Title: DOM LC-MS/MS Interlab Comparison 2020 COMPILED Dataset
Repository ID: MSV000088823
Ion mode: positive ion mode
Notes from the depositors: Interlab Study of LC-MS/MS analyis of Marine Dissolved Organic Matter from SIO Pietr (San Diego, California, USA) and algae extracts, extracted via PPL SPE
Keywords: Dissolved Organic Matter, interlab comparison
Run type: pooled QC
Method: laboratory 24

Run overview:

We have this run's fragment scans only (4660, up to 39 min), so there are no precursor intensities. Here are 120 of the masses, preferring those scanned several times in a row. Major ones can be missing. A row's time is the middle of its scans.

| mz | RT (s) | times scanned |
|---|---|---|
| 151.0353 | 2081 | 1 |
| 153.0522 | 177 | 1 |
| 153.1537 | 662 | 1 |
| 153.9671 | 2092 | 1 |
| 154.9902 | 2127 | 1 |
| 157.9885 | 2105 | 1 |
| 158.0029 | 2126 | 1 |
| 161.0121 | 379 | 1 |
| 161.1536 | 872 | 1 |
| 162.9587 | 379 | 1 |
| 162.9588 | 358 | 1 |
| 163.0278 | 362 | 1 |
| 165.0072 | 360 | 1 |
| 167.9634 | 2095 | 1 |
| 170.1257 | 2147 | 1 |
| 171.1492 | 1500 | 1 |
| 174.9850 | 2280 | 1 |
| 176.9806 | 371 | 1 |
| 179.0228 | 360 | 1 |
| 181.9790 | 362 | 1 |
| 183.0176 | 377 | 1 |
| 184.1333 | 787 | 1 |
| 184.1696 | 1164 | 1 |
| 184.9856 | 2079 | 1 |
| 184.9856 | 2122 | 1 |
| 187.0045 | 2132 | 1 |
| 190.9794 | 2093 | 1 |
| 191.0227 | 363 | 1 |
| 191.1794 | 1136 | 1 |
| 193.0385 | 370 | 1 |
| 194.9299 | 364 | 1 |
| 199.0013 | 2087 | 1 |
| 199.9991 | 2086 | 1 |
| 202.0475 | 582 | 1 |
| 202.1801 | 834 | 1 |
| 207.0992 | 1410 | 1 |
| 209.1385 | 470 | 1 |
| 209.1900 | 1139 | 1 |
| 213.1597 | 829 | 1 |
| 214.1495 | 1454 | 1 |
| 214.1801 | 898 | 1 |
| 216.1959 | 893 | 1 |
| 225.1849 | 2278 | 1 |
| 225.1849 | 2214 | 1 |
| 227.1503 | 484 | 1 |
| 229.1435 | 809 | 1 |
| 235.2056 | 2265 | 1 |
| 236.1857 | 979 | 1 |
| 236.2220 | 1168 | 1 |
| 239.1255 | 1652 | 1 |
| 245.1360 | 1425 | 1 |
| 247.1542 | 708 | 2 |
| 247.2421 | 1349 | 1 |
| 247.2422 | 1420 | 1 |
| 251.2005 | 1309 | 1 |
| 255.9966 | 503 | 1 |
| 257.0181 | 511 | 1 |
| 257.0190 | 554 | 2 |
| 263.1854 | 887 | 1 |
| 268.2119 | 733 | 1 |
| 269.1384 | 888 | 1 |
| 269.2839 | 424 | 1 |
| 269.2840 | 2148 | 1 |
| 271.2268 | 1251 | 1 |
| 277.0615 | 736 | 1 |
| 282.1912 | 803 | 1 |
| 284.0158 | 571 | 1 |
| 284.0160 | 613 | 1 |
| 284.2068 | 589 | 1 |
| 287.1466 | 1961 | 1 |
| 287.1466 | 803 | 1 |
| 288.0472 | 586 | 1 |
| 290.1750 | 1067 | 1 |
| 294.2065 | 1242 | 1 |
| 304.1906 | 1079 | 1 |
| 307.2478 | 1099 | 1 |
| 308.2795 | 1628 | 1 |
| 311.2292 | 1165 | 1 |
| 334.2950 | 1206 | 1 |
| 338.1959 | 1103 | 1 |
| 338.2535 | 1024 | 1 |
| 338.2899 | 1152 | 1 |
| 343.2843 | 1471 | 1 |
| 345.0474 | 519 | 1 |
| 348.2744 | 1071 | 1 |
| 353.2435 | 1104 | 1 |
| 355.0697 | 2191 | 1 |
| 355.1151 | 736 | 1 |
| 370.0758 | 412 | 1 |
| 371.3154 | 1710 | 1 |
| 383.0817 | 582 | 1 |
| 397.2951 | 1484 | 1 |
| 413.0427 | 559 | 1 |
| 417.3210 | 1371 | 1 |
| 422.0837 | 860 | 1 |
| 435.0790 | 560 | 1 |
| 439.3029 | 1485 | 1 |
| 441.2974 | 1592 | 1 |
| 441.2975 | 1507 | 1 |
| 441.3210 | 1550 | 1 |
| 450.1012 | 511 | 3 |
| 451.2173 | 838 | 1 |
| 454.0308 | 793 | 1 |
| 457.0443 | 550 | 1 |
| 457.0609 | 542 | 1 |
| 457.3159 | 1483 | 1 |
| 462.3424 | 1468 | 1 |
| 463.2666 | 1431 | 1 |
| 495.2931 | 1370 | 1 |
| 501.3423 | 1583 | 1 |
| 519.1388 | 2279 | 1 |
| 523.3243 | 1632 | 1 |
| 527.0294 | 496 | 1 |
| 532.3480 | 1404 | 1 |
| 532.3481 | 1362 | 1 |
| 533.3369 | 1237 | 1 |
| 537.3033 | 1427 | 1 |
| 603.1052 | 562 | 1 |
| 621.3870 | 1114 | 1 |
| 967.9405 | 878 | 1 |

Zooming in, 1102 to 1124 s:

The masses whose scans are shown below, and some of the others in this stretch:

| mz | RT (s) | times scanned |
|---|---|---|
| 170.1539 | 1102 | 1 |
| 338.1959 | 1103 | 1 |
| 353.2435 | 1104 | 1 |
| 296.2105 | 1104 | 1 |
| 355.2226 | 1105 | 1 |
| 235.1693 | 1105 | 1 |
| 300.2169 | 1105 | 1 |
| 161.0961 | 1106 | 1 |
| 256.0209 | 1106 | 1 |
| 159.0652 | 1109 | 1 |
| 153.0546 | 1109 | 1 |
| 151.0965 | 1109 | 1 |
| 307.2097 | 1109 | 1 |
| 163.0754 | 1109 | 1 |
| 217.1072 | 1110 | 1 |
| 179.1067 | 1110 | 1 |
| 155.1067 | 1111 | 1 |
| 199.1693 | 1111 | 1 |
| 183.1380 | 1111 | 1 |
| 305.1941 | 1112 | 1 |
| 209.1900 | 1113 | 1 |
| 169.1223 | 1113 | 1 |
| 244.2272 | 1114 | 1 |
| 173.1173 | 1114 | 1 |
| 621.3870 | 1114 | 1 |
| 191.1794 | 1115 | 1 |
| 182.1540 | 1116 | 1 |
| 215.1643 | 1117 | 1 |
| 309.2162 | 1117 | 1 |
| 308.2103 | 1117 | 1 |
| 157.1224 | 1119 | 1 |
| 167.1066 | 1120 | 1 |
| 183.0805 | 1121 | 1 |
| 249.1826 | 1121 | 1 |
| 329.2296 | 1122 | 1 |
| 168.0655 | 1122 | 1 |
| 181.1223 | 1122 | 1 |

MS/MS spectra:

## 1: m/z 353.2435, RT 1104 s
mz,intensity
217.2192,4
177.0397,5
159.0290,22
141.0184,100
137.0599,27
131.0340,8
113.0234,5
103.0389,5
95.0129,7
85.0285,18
Small ions: 141.0184 C6H5O4+, 137.0599 C8H9O2+, 131.0340 C5H7O4+, 113.0234 C5H5O3+, 95.0129 C5H3O2+, 85.0285 C4H5O2+.

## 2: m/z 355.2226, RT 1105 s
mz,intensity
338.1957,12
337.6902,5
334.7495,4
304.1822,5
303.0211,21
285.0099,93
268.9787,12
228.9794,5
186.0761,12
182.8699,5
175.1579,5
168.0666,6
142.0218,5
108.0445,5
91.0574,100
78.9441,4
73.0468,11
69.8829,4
Composition C18H31N2O5+; not identified further. Another ion of the same compound would help confirm this. Much of the strong signal is not assigned to this ion.

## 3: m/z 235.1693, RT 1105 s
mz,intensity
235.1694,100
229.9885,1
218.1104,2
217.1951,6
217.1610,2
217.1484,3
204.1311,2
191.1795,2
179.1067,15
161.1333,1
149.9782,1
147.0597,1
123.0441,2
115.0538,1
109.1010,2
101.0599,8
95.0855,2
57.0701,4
C15H23O2+; most likely C15H22O2 as [M+H]+. No structure assigned. Estimated probability 0.96.
Structure candidates for C15H22O2 [M+H]+, most likely first: 3,5-Ditert-butyl-4-hydroxybenzaldehyde, CC(C)(C)c1cc(C=O)cc(C(C)(C)C)c1O (36%); 3,5-Di-tert-butylsalicylaldehyde, CC(C)(C)c1cc(C=O)c(O)c(C(C)(C)C)c1 (7%); something else (57%)
Peak assignments: 235.1694: C15H23O2+ (precursor); 191.1795: C14H23+; 179.1067: C11H15O2+; 161.1333: C12H17+; 123.0441: C7H7O2+; 115.0538: C9H7+; 109.1010: C8H13+; 101.0599: C5H9O2+; 95.0855: C7H11+; 57.0701: C4H9+

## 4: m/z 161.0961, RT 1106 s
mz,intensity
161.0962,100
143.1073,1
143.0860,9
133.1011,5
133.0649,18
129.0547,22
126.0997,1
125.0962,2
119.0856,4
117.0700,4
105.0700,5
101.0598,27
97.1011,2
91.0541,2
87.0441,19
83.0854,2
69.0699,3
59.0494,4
Composition C11H13O+; not identified further.

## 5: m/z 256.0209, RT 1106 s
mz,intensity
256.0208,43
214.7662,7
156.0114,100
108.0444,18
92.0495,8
Tentatively Sulfathiazole, Nc1ccc(S(=O)(=O)Nc2nccs2)cc1 (C9H9N3O2S2, [M+H]+). Estimated probability 0.68. Likely class: Benzene and substituted derivatives.
Structure candidates for C9H9N3O2S2 [M+H]+, most likely first: Sulfathiazole, Nc1ccc(S(=O)(=O)Nc2nccs2)cc1 (68%); something else (32%)
Peak assignments: 256.0208: C9H10N3O2S2+ (precursor); 156.0114: C6H6NO2S+; 108.0444: C6H6NO+; 92.0495: C6H6N+

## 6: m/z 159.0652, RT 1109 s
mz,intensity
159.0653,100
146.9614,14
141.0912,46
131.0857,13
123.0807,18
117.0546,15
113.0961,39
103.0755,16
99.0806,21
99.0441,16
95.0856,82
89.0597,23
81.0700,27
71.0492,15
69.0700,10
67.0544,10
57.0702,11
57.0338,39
C7H11O4+; most likely C7H10O4 as [M+H]+. No structure assigned. Estimated probability 0.84.
Peak assignments: 159.0653: C7H11O4+ (precursor); 117.0546: C5H9O3+; 103.0755: C5H11O2+; 99.0441: C5H7O2+; 89.0597: C4H9O2+; 81.0700: C6H9+; 71.0492: C4H7O+; 69.0700: C5H9+; 67.0544: C5H7+; 57.0702: C4H9+; 57.0338: C3H5O+

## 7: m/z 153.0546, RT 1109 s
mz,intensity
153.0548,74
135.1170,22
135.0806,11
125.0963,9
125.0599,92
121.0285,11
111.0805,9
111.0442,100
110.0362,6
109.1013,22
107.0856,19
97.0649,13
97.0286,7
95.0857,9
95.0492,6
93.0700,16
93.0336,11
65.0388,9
C8H9O3+; most likely C8H8O3 as [M+H]+. No structure assigned. Estimated probability 0.75.
Peak assignments: 153.0548: C8H9O3+ (precursor); 125.0599: C7H9O2+; 121.0285: C7H5O2+; 111.0442: C6H7O2+; 97.0649: C6H9O+; 97.0286: C5H5O2+; 95.0492: C6H7O+; 93.0336: C6H5O+; 65.0388: C5H5+

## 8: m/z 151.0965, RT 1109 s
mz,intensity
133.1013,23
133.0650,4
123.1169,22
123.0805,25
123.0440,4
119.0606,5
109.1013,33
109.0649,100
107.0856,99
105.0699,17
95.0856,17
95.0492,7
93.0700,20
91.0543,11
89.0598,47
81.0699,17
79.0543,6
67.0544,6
C6H15O4+; most likely C6H14O4 as [M+H]+. No structure assigned. Much of the strong signal is not assigned to this ion.

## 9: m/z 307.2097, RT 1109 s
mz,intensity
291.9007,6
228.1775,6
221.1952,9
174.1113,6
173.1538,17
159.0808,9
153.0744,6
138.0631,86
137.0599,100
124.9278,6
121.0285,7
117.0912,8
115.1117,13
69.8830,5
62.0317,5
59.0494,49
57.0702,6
Small ions: 117.0912 C6H13O2+, 115.1117 C7H15O+, 59.0494 C3H7O+, 57.0702 C4H9+.

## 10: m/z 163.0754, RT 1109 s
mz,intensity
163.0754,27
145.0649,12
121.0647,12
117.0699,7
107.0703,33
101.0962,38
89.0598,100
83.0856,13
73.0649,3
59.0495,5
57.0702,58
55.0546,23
Composition C10H11O2+; not identified further.

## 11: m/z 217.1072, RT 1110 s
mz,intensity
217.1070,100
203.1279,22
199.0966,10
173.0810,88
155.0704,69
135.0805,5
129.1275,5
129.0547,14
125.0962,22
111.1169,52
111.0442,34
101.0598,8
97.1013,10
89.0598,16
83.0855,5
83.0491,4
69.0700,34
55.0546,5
Best ion formula, uncertain: C10H17O5+. Estimated probability 0.82.
Peak assignments: 217.1070: C10H17O5+ (precursor); 199.0966: C10H15O4+; 173.0810: C8H13O4+; 155.0704: C8H11O3+; 135.0805: C9H11O+; 129.1275: C8H17O+; 129.0547: C6H9O3+; 125.0962: C8H13O+; 111.1169: C8H15+; 111.0442: C6H7O2+; 101.0598: C5H9O2+; 97.1013: C7H13+; 89.0598: C4H9O2+; 83.0855: C6H11+; 83.0491: C5H7O+; 69.0700: C5H9+; 55.0546: C4H7+

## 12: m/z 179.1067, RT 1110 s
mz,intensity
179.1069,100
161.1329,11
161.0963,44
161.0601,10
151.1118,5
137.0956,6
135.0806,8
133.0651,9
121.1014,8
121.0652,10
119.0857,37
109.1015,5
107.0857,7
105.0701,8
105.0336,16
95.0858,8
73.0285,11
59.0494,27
Composition C11H15O2+; not identified further. Estimated probability 1.00.
Peak assignments: 179.1069: C11H15O2+ (precursor); 161.0963: C11H13O+; 151.1118: C10H15O+; 137.0956: C9H13O+; 135.0806: C9H11O+; 133.0651: C9H9O+; 121.1014: C9H13+; 121.0652: C8H9O+; 119.0857: C9H11+; 109.1015: C8H13+; 107.0857: C8H11+; 105.0701: C8H9+; 105.0336: C7H5O+; 95.0858: C7H11+; 73.0285: C3H5O2+; 59.0494: C3H7O+

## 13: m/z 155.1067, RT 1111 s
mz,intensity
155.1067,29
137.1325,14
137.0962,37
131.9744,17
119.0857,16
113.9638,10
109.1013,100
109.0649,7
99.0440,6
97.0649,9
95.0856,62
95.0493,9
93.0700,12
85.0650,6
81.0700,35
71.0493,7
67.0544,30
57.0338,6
Composition C9H15O2+; not identified further. Estimated probability 1.00.
Peak assignments: 155.1067: C9H15O2+ (precursor); 137.0962: C9H13O+; 119.0857: C9H11+; 109.1013: C8H13+; 109.0649: C7H9O+; 99.0440: C5H7O2+; 97.0649: C6H9O+; 95.0856: C7H11+; 95.0493: C6H7O+; 93.0700: C7H9+; 85.0650: C5H9O+; 81.0700: C6H9+; 71.0493: C4H7O+; 67.0544: C5H7+; 57.0338: C3H5O+

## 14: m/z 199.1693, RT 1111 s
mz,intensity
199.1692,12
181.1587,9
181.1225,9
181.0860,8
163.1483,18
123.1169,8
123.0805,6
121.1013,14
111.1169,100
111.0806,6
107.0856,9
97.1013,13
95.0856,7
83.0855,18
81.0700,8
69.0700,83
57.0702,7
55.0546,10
Composition C12H23O2+; not identified further. Estimated probability 1.00.
Peak assignments: 199.1692: C12H23O2+ (precursor); 181.1587: C12H21O+; 163.1483: C12H19+; 123.1169: C9H15+; 121.1013: C9H13+; 111.1169: C8H15+; 111.0806: C7H11O+; 107.0856: C8H11+; 97.1013: C7H13+; 95.0856: C7H11+; 83.0855: C6H11+; 81.0700: C6H9+; 69.0700: C5H9+; 57.0702: C4H9+; 55.0546: C4H7+

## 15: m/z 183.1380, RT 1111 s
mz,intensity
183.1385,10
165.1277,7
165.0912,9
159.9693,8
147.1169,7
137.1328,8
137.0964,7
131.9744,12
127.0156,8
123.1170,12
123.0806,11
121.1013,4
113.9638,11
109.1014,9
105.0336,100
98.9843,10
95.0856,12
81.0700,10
C11H19O2+; most likely C11H18O2 as [M+H]+. No structure assigned. Much of the strong signal is not assigned to this ion.

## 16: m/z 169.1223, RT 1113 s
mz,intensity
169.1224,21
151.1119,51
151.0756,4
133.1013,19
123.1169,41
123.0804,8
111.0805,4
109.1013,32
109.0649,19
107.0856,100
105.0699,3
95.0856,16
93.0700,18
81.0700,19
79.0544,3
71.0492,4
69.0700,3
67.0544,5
C10H17O2+; most likely C10H16O2 as [M+H]+. No structure assigned. Estimated probability 0.97.
Peak assignments: 169.1224: C10H17O2+ (precursor); 151.1119: C10H15O+; 133.1013: C10H13+; 123.1169: C9H15+; 123.0804: C8H11O+; 109.1013: C8H13+; 109.0649: C7H9O+; 107.0856: C8H11+; 95.0856: C7H11+; 93.0700: C7H9+; 81.0700: C6H9+; 71.0492: C4H7O+; 67.0544: C5H7+

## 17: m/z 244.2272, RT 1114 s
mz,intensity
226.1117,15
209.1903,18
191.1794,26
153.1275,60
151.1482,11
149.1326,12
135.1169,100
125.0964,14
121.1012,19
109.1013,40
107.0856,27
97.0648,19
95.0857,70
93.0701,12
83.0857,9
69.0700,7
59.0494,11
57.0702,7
Composition C14H30NO2+; not identified further. Estimated probability 0.94.
Peak assignments: 209.1903: C14H25O+; 191.1794: C14H23+; 151.1482: C11H19+; 149.1326: C11H17+; 125.0964: C8H13O+; 121.1012: C9H13+; 109.1013: C8H13+; 107.0856: C8H11+; 97.0648: C6H9O+; 95.0857: C7H11+; 93.0701: C7H9+; 83.0857: C6H11+; 69.0700: C5H9+; 59.0494: C3H7O+; 57.0702: C4H9+

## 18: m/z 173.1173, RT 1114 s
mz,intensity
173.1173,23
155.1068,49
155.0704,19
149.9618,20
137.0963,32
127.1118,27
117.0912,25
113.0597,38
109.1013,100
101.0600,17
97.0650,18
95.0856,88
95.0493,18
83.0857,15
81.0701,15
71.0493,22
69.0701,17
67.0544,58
C9H17O3+; most likely C9H16O3 as [M+H]+. No structure assigned. Estimated probability 0.95.
Peak assignments: 173.1173: C9H17O3+ (precursor); 155.1068: C9H15O2+; 137.0963: C9H13O+; 127.1118: C8H15O+; 117.0912: C6H13O2+; 113.0597: C6H9O2+; 109.1013: C8H13+; 101.0600: C5H9O2+; 97.0650: C6H9O+; 95.0856: C7H11+; 95.0493: C6H7O+; 83.0857: C6H11+; 81.0701: C6H9+; 71.0493: C4H7O+; 69.0701: C5H9+; 67.0544: C5H7+

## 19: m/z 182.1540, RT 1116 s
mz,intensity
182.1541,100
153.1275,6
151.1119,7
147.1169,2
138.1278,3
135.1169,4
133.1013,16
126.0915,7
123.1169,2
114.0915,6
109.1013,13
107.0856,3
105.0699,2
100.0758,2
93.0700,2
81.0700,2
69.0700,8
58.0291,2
C11H20NO+; most likely C11H19NO as [M+H]+. No structure assigned. Estimated probability 0.83.
Peak assignments: 182.1541: C11H20NO+ (precursor); 153.1275: C10H17O+; 151.1119: C10H15O+; 147.1169: C11H15+; 138.1278: C9H16N+; 135.1169: C10H15+; 133.1013: C10H13+; 126.0915: C7H12NO+; 123.1169: C9H15+; 114.0915: C6H12NO+; 109.1013: C8H13+; 107.0856: C8H11+; 105.0699: C8H9+; 100.0758: C5H10NO+; 93.0700: C7H9+; 81.0700: C6H9+; 69.0700: C5H9+; 58.0291: C2H4NO+

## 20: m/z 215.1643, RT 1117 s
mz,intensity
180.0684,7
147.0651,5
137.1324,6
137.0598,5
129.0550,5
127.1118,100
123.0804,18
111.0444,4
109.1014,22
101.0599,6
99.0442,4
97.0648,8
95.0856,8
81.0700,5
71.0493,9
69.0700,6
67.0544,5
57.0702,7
C12H23O3+; most likely C12H22O3 as [M+H]+. No structure assigned. Estimated probability 0.92.
Peak assignments: 137.1324: C10H17+; 129.0550: C6H9O3+; 127.1118: C8H15O+; 111.0444: C6H7O2+; 109.1014: C8H13+; 101.0599: C5H9O2+; 99.0442: C5H7O2+; 97.0648: C6H9O+; 95.0856: C7H11+; 81.0700: C6H9+; 71.0493: C4H7O+; 69.0700: C5H9+; 67.0544: C5H7+; 57.0702: C4H9+

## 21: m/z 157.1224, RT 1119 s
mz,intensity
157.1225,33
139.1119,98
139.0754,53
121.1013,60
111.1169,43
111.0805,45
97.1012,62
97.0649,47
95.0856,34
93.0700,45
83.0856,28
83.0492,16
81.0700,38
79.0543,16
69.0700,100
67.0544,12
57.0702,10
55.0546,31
C9H17O2+; most likely C9H16O2 as [M+H]+. No structure assigned. Estimated probability 0.98.
Peak assignments: 157.1225: C9H17O2+ (precursor); 139.1119: C9H15O+; 121.1013: C9H13+; 111.1169: C8H15+; 111.0805: C7H11O+; 97.1012: C7H13+; 97.0649: C6H9O+; 95.0856: C7H11+; 93.0700: C7H9+; 83.0856: C6H11+; 83.0492: C5H7O+; 81.0700: C6H9+; 79.0543: C6H7+; 69.0700: C5H9+; 67.0544: C5H7+; 57.0702: C4H9+; 55.0546: C4H7+

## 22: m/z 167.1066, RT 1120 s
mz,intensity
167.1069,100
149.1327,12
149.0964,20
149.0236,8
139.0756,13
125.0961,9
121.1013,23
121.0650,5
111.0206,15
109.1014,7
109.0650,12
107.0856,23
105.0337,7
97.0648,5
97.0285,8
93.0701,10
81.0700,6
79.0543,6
Composition C10H15O2+; not identified further. Possibly formed in the source. Estimated probability 1.00.
Peak assignments: 167.1069: C10H15O2+ (precursor); 149.0964: C10H13O+; 139.0756: C8H11O2+; 125.0961: C8H13O+; 121.1013: C9H13+; 121.0650: C8H9O+; 109.1014: C8H13+; 109.0650: C7H9O+; 107.0856: C8H11+; 105.0337: C7H5O+; 97.0648: C6H9O+; 97.0285: C5H5O2+; 93.0701: C7H9+; 81.0700: C6H9+; 79.0543: C6H7+

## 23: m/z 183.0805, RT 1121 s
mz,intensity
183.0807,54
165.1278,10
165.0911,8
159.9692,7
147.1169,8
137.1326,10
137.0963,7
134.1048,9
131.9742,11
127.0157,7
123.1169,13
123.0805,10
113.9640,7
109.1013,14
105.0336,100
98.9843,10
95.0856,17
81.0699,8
C13H11O+; most likely C13H10O as [M+H]+. No structure assigned. Estimated probability 0.98.
Structure candidates for C13H10O [M+H]+, most likely first: Benzophenone, O=C(c1ccccc1)c1ccccc1 (36%); something else (64%)
Peak assignments: 183.0807: C13H11O+ (precursor); 105.0336: C7H5O+

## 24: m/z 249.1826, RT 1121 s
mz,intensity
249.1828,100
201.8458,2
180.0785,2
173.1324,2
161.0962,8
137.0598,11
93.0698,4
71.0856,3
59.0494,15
Best ion formula, uncertain: C14H26NaO2+. Another ion of the same compound would help confirm this.

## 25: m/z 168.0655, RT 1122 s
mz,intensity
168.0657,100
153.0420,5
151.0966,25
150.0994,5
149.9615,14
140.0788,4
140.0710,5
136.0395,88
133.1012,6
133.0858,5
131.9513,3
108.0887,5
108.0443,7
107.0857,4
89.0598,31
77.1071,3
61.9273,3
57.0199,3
C8H10NO3+; most likely C8H9NO3 as [M+H]+. No structure assigned. Estimated probability 0.84.
Peak assignments: 168.0657: C8H10NO3+ (precursor); 140.0710: C7H10NO2+; 136.0395: C7H6NO2+; 108.0443: C6H6NO+

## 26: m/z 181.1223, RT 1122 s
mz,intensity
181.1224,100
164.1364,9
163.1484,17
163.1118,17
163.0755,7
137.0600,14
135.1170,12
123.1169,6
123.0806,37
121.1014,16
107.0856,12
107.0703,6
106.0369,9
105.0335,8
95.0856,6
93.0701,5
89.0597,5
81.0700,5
Composition C11H17O2+; not identified further. Estimated probability 1.00.
Structure candidates for C11H16O2 [M+H]+, most likely first: Dihydroactinidiolide, CC1(C)CCCC2(C)OC(=O)C=C12 (9%); CC1=C(C)C2(C)CC(=O)OC2(C)C1 (4%); something else (87%)
Peak assignments: 181.1224: C11H17O2+ (precursor); 163.1118: C11H15O+; 137.0600: C8H9O2+; 135.1170: C10H15+; 123.1169: C9H15+; 123.0806: C8H11O+; 121.1014: C9H13+; 107.0856: C8H11+; 95.0856: C7H11+; 93.0701: C7H9+; 81.0700: C6H9+

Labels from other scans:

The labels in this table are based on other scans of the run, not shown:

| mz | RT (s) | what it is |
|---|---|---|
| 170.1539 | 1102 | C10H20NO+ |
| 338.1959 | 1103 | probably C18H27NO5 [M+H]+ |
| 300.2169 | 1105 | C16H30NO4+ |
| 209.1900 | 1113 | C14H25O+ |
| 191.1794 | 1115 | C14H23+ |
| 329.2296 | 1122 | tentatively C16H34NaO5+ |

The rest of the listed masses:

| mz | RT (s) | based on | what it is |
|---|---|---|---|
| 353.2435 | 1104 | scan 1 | unknown |
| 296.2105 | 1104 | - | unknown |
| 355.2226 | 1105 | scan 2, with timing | probably [M+NH4]+ of the molecule that gives 338.1959 (C18H27NO5) |
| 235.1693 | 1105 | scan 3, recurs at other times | probably C15H22O2 [M+H]+ (perhaps background, or a peak's tail) |
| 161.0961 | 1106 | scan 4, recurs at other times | probably C11H13O+ (perhaps background, or a peak's tail) |
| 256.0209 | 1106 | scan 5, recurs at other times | tentatively Sulfathiazole, C9H9N3O2S2 [M+H]+, often an added standard (perhaps background, or a peak's tail) |
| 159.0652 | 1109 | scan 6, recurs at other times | probably C7H10O4 [M+H]+ (perhaps background, or a peak's tail) |
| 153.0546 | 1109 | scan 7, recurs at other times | probably C8H8O3 [M+H]+ (perhaps background, or a peak's tail) |
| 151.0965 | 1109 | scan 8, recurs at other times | probably C6H14O4 [M+H]+ (the spectrum may be mixed) (perhaps background, or a peak's tail) |
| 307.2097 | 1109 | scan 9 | unknown |
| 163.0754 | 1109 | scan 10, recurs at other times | probably C10H11O2+ (perhaps background, or a peak's tail) |
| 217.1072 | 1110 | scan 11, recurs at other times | tentatively C10H17O5+ (perhaps background, or a peak's tail) |
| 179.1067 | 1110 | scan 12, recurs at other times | C11H15O2+ (perhaps background, or a peak's tail) |
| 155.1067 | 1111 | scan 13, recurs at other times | C9H15O2+ (perhaps background, or a peak's tail) |
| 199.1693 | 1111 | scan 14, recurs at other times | C12H23O2+ (perhaps background, or a peak's tail) |
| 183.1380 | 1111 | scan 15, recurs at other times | probably C11H18O2 [M+H]+ (the spectrum may be mixed) (perhaps background, or a peak's tail) |
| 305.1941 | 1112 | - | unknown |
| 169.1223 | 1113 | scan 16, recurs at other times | probably C10H16O2 [M+H]+ (perhaps background, or a peak's tail) |
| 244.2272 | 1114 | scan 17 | C14H30NO2+ |
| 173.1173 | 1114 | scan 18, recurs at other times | probably C9H16O3 [M+H]+ (perhaps background, or a peak's tail) |
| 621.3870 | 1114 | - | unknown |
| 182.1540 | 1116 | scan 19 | probably C11H19NO [M+H]+ |
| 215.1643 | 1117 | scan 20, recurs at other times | probably C12H22O3 [M+H]+ (perhaps background, or a peak's tail) |
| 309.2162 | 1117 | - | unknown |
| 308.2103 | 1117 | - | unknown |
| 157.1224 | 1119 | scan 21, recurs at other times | probably C9H16O2 [M+H]+ (perhaps background, or a peak's tail) |
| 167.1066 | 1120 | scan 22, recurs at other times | C10H15O2+ (perhaps background, or a peak's tail) |
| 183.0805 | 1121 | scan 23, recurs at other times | probably C13H10O [M+H]+ (perhaps background, or a peak's tail) |
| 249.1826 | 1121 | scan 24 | tentatively C14H26NaO2+ |
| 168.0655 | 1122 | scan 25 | probably C8H9NO3 [M+H]+ |
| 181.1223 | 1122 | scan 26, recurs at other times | C11H17O2+ (perhaps background, or a peak's tail) |

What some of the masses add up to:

- At 1103 s, 2 masses probably come from one molecule, C18H27NO5: 338.1959 [M+H]+ and 355.2226 [M+NH4]+.